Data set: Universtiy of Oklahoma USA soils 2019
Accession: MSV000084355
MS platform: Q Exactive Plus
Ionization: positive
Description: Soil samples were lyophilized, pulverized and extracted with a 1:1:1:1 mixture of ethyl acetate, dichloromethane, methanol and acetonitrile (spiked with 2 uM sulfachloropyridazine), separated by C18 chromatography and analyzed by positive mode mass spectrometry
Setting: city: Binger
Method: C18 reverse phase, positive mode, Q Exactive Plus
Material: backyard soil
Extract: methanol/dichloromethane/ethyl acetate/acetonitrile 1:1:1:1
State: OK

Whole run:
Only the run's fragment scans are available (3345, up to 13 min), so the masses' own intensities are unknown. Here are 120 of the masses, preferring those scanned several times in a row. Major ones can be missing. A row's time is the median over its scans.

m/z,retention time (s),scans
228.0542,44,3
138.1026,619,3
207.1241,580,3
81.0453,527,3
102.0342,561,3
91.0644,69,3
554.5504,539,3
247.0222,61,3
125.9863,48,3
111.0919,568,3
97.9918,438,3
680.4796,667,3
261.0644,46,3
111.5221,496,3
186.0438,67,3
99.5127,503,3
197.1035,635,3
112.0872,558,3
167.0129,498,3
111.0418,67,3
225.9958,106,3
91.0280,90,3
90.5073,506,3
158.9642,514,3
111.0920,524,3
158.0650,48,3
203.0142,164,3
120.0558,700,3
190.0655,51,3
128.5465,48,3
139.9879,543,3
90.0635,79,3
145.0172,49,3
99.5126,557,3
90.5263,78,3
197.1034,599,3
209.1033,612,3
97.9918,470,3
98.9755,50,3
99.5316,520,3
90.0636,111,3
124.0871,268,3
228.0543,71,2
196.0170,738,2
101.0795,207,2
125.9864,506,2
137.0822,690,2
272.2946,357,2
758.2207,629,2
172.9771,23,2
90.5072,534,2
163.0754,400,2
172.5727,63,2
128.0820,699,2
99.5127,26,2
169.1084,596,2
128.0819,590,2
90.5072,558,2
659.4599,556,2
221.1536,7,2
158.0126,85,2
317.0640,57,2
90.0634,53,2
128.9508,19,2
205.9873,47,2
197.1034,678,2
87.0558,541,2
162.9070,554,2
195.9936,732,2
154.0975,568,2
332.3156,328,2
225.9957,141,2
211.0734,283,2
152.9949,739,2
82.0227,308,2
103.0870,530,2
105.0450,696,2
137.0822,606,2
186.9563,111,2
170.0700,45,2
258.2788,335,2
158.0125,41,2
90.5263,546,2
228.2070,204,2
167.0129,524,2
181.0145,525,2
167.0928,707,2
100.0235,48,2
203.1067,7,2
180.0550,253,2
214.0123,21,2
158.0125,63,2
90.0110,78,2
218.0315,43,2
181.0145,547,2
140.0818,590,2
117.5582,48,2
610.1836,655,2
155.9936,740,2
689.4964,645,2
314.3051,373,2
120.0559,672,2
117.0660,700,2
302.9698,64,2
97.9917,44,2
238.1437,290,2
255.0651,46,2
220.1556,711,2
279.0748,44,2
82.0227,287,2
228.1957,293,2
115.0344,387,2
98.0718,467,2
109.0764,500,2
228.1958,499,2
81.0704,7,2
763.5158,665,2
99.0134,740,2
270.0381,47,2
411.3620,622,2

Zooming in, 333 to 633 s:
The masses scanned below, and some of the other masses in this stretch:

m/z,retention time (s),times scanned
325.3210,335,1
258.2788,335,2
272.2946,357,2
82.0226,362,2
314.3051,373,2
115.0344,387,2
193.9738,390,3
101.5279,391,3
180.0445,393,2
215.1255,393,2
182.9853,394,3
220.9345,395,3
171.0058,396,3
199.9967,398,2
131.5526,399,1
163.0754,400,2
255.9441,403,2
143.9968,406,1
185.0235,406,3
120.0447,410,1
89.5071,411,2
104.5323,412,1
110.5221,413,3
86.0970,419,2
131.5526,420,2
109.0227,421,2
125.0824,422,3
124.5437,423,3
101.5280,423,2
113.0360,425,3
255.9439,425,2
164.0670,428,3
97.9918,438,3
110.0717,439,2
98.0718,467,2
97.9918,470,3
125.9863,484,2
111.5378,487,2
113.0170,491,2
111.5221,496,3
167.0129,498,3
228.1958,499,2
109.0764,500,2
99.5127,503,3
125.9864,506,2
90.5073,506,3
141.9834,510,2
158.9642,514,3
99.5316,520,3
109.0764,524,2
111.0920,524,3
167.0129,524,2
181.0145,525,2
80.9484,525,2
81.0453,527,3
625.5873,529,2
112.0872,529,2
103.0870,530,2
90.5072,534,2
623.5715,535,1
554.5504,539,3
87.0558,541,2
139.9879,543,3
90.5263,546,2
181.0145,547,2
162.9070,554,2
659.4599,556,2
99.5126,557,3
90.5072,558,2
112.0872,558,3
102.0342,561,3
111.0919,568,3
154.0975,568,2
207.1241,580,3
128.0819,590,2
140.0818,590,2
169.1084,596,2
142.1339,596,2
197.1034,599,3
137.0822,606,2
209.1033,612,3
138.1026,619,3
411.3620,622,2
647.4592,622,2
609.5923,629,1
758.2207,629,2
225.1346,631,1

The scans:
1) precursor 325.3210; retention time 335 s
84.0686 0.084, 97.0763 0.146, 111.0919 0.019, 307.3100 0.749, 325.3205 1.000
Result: Ion C20H41N2O+, likely [M+H]+ of C20H40N2O; structure open.

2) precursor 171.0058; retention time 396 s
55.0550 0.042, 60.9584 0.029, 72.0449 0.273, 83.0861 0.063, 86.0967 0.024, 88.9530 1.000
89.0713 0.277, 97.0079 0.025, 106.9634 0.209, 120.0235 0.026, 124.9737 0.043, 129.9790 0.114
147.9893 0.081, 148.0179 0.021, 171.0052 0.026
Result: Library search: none. Formula: undetermined.

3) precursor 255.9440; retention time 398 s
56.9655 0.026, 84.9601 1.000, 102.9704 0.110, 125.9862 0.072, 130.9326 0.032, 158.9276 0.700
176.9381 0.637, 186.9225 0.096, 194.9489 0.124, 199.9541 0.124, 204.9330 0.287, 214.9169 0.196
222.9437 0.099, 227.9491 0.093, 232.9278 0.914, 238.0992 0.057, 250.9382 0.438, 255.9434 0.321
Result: Likely inorganic or metal-containing ion.

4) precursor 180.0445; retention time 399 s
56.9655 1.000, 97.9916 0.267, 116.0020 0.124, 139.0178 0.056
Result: Likely calcium adduct ion: CaC6H10N3O+.

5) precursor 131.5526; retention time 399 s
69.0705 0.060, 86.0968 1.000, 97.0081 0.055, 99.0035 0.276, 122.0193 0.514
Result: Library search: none. Formula: undetermined.

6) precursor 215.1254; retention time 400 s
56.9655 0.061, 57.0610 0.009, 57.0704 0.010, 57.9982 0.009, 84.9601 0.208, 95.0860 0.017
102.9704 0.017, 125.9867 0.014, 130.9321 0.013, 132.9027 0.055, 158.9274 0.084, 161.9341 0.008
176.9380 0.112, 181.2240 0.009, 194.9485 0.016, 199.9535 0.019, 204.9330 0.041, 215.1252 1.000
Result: Likely inorganic or metal-containing ion.

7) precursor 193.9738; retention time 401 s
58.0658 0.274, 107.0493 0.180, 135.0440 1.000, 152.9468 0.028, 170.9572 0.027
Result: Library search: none. Formula: undetermined.

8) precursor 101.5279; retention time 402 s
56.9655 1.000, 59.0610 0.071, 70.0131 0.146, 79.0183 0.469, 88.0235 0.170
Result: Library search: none. Formula: undetermined.

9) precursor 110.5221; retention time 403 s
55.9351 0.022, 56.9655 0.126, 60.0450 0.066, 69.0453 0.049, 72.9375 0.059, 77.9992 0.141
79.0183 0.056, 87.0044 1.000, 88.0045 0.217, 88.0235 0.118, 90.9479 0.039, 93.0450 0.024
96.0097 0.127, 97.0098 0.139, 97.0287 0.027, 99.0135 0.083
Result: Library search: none. Formula: undetermined.

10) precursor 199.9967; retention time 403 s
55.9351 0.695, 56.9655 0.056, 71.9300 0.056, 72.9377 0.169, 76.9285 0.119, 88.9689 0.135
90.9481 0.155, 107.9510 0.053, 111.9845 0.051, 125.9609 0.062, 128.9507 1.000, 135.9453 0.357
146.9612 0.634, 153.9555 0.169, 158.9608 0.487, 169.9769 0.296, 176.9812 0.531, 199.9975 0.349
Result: Likely inorganic or metal-containing ion.

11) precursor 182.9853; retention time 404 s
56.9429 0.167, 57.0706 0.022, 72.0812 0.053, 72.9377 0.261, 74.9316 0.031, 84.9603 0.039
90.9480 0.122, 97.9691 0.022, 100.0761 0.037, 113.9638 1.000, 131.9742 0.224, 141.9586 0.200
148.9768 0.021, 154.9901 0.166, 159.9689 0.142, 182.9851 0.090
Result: Likely inorganic or metal-containing ion.

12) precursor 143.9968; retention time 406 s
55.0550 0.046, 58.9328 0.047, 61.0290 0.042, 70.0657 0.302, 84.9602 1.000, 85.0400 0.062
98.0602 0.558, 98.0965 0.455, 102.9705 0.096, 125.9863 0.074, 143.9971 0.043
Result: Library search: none. Formula: undetermined.

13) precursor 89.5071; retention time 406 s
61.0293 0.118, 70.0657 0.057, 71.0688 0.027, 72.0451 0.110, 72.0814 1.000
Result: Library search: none. Formula: undetermined.

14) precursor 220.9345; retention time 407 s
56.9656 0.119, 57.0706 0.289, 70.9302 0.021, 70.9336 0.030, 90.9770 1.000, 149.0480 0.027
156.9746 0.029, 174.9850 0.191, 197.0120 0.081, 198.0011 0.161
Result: Likely inorganic or metal-containing ion. A better scan would help confirm this.

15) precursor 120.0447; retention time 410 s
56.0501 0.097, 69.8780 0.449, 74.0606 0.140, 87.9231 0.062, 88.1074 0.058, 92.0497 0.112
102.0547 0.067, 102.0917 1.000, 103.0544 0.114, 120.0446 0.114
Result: Best ion formula, uncertain: C7H6NO+. The call may need more than this one scan.

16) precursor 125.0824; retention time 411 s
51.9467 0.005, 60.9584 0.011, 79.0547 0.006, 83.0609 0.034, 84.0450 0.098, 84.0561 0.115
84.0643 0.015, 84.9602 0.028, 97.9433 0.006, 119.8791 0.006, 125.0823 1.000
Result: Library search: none. Formula: undetermined. Fragments with one fitting formula: 84.0450 C4H6NO+, 83.0609 C4H7N2+.

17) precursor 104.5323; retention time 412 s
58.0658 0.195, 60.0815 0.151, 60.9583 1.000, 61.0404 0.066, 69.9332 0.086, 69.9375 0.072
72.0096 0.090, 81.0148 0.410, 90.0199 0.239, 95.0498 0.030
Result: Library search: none. Formula: undetermined.

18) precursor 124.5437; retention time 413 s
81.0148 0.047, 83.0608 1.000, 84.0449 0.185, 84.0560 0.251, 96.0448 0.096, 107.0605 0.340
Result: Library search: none. Formula: undetermined.

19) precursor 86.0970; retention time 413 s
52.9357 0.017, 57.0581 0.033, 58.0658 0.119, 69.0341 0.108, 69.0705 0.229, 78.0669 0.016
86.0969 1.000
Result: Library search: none. Formula: undetermined. Losses from the precursor: NH3 to 69.0705, C2H4 to 58.0658. Fragments with one fitting formula: 69.0705 C5H9+, 58.0658 C3H8N+.

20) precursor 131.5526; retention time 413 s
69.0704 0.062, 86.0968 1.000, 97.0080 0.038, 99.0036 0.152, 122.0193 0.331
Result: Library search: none. Formula: undetermined.

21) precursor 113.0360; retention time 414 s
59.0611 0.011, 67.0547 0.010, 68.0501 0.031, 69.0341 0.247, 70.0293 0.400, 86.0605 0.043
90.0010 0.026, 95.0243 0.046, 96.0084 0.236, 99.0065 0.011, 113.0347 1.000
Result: Tentatively Uracil, O=c1cc[nH]c(=O)[nH]1 (C4H4N2O2, [M+H]+).
Peak formulas, by exact mass: 113.0347 C4H5N2O2+ (precursor); 96.0084 C4H2NO2+; 95.0243 C4H3N2O+; 70.0293 C3H4NO+
Structure candidates for C4H4N2O2 [M+H]+, most likely first: Uracil, O=c1cc[nH]c(=O)[nH]1 (0.52); other (0.48)

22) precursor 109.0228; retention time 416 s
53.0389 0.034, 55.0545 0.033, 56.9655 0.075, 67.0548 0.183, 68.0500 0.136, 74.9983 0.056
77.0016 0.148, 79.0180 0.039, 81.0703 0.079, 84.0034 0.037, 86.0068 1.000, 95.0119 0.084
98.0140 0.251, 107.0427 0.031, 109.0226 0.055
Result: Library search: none. Formula: undetermined.

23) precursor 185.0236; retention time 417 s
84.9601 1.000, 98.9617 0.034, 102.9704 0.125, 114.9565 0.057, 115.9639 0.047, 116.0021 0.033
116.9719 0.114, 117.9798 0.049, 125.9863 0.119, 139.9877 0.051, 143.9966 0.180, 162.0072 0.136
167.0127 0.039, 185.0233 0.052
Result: Likely calcium adduct ion: CaC5H9N2O3+.

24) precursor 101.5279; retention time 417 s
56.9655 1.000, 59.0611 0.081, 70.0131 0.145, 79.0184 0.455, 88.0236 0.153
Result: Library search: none. Formula: undetermined.

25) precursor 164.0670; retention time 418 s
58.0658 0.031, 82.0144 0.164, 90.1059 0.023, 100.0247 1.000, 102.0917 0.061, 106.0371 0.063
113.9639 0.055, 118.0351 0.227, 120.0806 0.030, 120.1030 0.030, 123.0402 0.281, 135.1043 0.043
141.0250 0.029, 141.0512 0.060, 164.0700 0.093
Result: Likely magnesium adduct ion: MgC6H10N3O+.

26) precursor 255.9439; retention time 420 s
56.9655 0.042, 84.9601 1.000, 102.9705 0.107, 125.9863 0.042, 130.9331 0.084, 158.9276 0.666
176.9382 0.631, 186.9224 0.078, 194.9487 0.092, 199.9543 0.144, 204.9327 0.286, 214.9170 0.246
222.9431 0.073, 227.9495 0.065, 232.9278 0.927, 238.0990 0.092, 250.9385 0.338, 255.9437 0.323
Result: Likely inorganic or metal-containing ion.

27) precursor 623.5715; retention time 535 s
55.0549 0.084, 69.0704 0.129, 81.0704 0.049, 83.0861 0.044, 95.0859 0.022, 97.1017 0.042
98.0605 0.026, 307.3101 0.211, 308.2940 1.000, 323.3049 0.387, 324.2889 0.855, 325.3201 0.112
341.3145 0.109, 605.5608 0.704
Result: Ion C38H75N2O4+, likely [M+H]+ of C38H74N2O4; structure open.

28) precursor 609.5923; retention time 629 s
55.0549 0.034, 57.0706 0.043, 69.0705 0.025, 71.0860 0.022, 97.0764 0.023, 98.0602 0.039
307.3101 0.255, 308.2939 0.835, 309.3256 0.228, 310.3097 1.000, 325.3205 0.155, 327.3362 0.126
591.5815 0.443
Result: The ion is C38H77N2O3+.

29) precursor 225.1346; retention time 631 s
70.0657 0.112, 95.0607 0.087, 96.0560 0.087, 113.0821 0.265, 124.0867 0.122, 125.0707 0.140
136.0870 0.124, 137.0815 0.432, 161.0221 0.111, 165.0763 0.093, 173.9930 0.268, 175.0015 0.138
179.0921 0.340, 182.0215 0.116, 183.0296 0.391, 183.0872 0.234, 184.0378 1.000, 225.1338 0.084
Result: Best ion formula, uncertain: C10H17N4O2+. This ion alone may not settle the call.

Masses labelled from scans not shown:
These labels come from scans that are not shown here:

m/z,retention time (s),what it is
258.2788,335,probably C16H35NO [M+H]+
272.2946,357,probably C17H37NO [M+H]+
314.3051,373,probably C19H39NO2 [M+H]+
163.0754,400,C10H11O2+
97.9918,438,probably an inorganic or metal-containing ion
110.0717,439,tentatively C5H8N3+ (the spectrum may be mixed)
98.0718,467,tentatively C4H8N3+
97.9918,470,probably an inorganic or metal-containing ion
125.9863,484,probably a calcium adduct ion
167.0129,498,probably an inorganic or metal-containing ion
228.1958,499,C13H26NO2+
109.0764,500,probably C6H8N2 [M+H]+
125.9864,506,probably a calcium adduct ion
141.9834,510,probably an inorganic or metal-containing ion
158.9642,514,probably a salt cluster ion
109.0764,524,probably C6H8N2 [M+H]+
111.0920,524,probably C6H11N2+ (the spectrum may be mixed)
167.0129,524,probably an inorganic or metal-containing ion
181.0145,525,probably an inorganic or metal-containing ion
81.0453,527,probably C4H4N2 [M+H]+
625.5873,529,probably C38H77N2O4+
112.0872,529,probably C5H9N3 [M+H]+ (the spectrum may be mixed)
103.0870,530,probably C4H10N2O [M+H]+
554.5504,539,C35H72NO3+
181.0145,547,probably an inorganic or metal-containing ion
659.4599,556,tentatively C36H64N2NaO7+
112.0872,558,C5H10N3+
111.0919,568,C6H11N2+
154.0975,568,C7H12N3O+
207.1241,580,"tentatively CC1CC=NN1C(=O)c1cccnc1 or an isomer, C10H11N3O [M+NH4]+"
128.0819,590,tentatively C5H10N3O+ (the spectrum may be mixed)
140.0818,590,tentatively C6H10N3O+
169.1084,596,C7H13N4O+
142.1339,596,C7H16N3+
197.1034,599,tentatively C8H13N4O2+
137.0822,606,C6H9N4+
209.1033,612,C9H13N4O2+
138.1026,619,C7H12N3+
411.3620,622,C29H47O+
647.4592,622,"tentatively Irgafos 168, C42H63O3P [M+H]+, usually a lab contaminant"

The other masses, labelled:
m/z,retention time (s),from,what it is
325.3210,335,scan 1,probably C20H40N2O [M+H]+
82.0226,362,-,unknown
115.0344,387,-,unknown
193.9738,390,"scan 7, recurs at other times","unknown (perhaps background, or a peak's tail)"
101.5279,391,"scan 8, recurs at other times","unknown (perhaps background, or a peak's tail)"
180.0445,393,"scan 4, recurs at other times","probably a calcium adduct ion (perhaps background, or a peak's tail)"
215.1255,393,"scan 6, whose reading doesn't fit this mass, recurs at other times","unknown (perhaps background, or a peak's tail)"
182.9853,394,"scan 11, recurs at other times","probably an inorganic or metal-containing ion (perhaps background, or a peak's tail)"
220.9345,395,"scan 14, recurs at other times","probably an inorganic or metal-containing ion (perhaps background, or a peak's tail)"
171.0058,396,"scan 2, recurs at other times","unknown (perhaps background, or a peak's tail)"
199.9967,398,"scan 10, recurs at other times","probably an inorganic or metal-containing ion (perhaps background, or a peak's tail)"
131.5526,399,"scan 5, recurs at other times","unknown (perhaps background, or a peak's tail)"
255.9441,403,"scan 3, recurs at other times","probably an inorganic or metal-containing ion (perhaps background, or a peak's tail)"
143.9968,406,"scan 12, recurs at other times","unknown (perhaps background, or a peak's tail)"
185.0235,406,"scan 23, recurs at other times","probably a calcium adduct ion (perhaps background, or a peak's tail)"
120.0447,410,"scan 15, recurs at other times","tentatively C7H6NO+ (perhaps background, or a peak's tail)"
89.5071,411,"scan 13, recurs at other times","unknown (perhaps background, or a peak's tail)"
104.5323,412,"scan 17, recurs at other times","unknown (perhaps background, or a peak's tail)"
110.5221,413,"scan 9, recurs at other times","unknown (perhaps background, or a peak's tail)"
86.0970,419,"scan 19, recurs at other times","unknown (perhaps background, or a peak's tail)"
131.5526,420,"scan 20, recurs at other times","unknown (perhaps background, or a peak's tail)"
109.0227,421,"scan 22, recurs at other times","unknown (perhaps background, or a peak's tail)"
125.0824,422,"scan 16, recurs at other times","unknown (perhaps background, or a peak's tail)"
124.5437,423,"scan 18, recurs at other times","unknown (perhaps background, or a peak's tail)"
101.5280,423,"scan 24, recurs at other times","unknown (perhaps background, or a peak's tail)"
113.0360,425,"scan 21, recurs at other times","tentatively Uracil, C4H4N2O2 [M+H]+ (perhaps background, or a peak's tail)"
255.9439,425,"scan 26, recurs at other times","probably an inorganic or metal-containing ion (perhaps background, or a peak's tail)"
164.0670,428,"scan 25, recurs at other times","probably a magnesium adduct ion (perhaps background, or a peak's tail)"
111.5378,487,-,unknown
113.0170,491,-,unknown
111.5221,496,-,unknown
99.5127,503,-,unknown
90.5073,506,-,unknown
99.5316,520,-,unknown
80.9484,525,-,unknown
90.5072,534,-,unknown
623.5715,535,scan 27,probably C38H74N2O4 [M+H]+
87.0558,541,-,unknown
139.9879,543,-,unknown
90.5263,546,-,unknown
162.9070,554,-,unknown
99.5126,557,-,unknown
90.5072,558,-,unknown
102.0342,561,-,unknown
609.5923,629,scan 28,probably C38H77N2O3+
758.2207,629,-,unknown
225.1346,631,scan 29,tentatively C10H17N4O2+